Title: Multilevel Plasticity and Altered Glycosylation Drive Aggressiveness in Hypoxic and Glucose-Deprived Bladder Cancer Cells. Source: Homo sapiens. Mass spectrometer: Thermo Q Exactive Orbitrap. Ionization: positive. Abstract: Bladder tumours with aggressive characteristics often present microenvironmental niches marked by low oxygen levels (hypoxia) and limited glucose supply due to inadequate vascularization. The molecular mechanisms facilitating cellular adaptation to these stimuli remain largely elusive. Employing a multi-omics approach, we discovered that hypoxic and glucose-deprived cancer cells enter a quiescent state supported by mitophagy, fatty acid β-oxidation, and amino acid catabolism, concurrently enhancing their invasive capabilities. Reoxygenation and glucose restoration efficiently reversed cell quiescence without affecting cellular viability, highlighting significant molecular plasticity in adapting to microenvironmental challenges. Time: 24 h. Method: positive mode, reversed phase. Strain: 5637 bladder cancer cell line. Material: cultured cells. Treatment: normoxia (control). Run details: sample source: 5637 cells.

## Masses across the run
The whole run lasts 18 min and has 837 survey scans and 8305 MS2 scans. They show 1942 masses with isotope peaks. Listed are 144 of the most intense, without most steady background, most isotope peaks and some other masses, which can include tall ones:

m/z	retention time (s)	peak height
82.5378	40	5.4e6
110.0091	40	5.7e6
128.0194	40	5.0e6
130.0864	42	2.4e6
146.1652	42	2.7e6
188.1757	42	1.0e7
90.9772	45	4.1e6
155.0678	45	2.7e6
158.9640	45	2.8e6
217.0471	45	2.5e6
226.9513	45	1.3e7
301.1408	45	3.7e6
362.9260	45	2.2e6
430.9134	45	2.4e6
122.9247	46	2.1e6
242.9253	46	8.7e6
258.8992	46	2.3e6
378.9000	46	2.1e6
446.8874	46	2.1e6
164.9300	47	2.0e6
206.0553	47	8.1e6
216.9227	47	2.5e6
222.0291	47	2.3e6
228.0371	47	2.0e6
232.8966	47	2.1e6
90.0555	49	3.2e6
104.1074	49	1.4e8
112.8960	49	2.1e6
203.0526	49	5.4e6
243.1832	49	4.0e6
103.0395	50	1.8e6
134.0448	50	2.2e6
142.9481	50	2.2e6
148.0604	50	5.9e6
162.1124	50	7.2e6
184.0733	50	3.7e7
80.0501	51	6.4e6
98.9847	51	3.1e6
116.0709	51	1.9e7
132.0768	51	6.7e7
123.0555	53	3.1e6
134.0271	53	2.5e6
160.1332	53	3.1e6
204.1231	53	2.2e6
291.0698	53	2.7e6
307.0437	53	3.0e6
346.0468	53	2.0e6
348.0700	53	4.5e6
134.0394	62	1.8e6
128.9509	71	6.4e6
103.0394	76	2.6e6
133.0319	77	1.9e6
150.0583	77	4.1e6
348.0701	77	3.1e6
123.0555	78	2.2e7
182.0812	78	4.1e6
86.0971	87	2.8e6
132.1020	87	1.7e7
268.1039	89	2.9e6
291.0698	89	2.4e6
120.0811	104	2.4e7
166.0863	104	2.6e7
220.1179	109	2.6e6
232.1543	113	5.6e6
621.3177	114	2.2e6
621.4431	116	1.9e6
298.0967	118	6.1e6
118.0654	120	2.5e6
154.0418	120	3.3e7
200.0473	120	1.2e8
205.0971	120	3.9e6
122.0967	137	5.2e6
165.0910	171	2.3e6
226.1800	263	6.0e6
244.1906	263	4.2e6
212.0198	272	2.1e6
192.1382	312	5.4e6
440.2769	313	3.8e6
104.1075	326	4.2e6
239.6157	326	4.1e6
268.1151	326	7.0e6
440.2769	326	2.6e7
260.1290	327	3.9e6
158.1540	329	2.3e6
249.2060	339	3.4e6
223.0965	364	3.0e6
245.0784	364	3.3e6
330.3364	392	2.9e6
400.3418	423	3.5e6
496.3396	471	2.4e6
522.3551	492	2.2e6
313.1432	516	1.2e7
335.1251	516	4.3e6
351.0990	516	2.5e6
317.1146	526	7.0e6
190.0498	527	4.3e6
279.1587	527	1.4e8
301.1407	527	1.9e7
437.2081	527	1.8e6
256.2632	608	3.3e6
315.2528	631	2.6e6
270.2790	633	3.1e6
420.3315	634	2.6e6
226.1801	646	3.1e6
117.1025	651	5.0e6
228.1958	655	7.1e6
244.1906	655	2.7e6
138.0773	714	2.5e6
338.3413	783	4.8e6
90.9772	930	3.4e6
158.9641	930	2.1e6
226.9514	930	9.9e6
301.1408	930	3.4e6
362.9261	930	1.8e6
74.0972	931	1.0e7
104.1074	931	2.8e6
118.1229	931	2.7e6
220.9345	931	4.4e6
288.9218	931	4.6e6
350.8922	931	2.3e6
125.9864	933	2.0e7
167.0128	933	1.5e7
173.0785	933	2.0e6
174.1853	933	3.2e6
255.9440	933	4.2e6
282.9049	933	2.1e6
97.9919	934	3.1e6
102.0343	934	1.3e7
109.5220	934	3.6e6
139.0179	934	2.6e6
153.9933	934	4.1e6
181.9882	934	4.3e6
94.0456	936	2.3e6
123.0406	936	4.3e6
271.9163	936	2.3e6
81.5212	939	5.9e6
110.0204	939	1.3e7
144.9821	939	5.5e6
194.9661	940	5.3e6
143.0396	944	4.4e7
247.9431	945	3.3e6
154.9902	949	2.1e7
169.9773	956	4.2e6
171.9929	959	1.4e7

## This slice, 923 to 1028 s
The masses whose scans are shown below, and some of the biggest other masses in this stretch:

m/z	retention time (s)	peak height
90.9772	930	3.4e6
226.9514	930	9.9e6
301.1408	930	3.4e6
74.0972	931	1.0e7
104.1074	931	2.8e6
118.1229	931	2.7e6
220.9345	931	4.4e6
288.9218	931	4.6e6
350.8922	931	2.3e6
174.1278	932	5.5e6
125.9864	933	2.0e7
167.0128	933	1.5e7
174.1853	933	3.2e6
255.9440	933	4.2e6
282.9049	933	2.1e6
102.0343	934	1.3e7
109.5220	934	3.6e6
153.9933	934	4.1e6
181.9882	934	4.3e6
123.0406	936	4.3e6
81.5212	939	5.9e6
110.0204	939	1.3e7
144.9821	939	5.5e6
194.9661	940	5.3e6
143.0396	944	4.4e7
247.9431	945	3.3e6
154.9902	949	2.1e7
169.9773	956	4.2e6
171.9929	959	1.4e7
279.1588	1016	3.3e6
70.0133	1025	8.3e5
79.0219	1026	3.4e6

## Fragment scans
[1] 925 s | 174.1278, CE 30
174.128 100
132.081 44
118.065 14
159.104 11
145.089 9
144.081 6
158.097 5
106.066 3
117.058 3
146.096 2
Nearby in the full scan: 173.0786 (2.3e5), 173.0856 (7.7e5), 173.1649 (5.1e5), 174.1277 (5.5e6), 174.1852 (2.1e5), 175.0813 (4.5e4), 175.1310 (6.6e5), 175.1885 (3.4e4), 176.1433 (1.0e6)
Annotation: C12H15N, seen as [M+H]+. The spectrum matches 2,2,4-Trimethyl-1,2-dihydroquinoline, CC1=CC(C)(C)Nc2ccccc21 (MSI level 2). (Quinolines and derivatives).
Annotated peaks:
  118.065: C8H8N+ (C4H8 lost)
  132.081: C9H10N+ (C3H6 lost)
  144.081: C10H10N+ (C2H6 lost)
  145.089: C10H11N+•
  158.097: C11H12N+ (CH4 lost)
  159.104: C11H13N+•
  174.128: C12H16N+ (precursor)

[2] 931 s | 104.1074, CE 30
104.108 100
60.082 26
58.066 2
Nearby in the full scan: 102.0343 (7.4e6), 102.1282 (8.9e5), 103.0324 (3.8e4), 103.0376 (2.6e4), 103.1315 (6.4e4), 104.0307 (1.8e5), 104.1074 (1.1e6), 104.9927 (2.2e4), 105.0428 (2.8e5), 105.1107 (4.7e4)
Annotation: [M]+ of C5H14NO; probably Choline, C[N+](C)(C)CCO or a near isomer. Class: Organonitrogen compounds.
Annotated peaks:
  58.066: C3H8N+ (C2H6O lost)
  60.082: C3H10N+ (C2H4O lost)
  104.108: C5H14NO+ (precursor)
Ranked candidates for C5H14NO [M]+:
  Choline, C[N+](C)(C)CCO, p=0.39
  none of these, p=0.61

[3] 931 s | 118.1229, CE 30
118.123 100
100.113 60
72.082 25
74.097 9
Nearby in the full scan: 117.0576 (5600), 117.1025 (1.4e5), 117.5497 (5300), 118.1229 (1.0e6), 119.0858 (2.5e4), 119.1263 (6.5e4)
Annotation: Ion formula C6H16NO+; adduct and structure open. Class: Organonitrogen compounds. May be an in-source fragment.
Annotated peaks:
  72.082: C4H10N+ (C2H6O lost)
  74.097: C4H12N+ (C2H4O lost)
  100.113: C6H14N+ (H2O lost)
  118.123: C6H16NO+ (precursor)

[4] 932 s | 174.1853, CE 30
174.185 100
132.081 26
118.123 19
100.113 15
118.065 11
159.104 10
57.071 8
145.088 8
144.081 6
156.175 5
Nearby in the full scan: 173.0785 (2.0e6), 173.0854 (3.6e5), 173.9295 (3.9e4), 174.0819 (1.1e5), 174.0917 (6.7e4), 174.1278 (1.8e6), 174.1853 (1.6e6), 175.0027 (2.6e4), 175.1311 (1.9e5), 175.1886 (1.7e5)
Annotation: Likely formula C10H23NO ([M+H]+, ion C10H24NO+). The spectrum may be mixed.

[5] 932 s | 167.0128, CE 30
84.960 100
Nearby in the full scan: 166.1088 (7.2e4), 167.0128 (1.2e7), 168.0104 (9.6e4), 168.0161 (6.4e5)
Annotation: Likely inorganic or metal-containing ion.

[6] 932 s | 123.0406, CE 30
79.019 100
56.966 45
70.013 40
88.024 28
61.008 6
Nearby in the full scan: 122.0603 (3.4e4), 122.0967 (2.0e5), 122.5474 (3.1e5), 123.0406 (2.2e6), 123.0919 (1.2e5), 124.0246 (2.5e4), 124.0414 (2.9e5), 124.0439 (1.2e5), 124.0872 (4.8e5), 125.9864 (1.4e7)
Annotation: Reads as magnesium adduct ion (MgC4H7N2O+).

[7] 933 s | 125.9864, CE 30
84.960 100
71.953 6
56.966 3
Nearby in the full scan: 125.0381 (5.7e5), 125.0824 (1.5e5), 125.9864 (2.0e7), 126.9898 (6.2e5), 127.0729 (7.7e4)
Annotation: Likely inorganic or metal-containing ion.

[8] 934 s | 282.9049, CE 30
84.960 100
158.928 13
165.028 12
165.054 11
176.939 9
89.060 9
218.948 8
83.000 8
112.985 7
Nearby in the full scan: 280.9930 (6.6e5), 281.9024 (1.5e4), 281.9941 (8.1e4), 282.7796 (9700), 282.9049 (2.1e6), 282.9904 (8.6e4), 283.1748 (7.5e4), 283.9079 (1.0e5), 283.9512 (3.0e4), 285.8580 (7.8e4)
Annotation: Likely inorganic or metal-containing ion.

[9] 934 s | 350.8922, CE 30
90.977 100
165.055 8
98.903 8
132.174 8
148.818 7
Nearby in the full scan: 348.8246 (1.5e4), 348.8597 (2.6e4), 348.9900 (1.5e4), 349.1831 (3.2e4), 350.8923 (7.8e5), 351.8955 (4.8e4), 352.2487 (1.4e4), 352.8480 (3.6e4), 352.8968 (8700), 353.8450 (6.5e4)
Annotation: Likely inorganic or metal-containing ion.

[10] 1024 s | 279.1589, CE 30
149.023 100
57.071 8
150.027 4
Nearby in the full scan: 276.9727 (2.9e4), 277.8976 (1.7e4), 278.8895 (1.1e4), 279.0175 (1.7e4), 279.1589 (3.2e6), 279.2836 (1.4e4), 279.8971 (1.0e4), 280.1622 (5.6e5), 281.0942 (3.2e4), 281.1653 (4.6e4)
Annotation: [M+H]+ of C16H22O4; a weak lead is Dibutyl phthalate, CCCCOC(=O)c1ccccc1C(=O)OCCCC or something close to it. Class: Benzene and substituted derivatives.
Annotated peaks:
  57.071: C4H9+
  149.023: C8H5O3+

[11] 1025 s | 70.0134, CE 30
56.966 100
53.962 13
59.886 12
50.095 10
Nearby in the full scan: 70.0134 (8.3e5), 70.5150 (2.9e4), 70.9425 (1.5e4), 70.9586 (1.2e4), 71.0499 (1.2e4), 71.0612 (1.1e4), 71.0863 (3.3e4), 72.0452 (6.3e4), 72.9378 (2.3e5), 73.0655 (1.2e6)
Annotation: Likely inorganic or metal-containing ion.

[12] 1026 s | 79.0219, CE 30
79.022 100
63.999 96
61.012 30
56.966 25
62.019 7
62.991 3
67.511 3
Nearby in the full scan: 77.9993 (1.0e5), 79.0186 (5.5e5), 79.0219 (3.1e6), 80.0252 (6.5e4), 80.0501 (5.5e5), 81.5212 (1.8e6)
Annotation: Tentative composition C2H7OS+.
Annotated peaks:
  61.012: C2H5S+ (H2O lost)
  79.022: C2H7OS+ (precursor)
Ranked candidates for C2H6OS [M+H]+:
  Dimethyl sulfoxide, C[S+](C)[O-], p=0.40
  2-Mercaptoethanol, OCCS, p=0.04
  none of these, p=0.56

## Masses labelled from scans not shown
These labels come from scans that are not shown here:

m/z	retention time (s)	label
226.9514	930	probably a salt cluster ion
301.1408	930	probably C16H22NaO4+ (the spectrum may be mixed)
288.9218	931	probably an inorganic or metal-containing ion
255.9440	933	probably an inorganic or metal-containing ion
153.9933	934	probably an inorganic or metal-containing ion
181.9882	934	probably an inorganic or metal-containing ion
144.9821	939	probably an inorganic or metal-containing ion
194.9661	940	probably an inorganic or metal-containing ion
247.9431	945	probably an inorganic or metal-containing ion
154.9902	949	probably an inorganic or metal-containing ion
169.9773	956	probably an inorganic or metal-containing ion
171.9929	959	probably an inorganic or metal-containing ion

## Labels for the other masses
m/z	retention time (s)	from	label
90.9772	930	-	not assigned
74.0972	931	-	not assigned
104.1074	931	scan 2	likely Choline or an isomer, C5H14NO [M]+
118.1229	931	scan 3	C6H16NO+
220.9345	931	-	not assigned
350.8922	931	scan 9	probably an inorganic or metal-containing ion
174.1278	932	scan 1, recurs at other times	putatively 2,2,4-Trimethyl-1,2-dihydroquinoline, C12H15N [M+H]+, usually a lab contaminant (perhaps background, or a peak's tail)
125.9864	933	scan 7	probably an inorganic or metal-containing ion
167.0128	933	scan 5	probably an inorganic or metal-containing ion
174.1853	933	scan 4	probably C10H23NO [M+H]+ (the spectrum may be mixed)
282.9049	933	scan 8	probably an inorganic or metal-containing ion
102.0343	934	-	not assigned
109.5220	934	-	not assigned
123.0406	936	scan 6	probably a magnesium adduct ion
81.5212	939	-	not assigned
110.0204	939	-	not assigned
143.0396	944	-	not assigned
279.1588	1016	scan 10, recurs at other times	tentatively Dibutyl phthalate or an isomer, C16H22O4 [M+H]+, usually a lab contaminant (perhaps background, or a peak's tail)
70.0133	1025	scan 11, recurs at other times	probably an inorganic or metal-containing ion (perhaps background, or a peak's tail)
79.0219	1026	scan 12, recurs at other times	tentatively C2H7OS+ (perhaps background, or a peak's tail)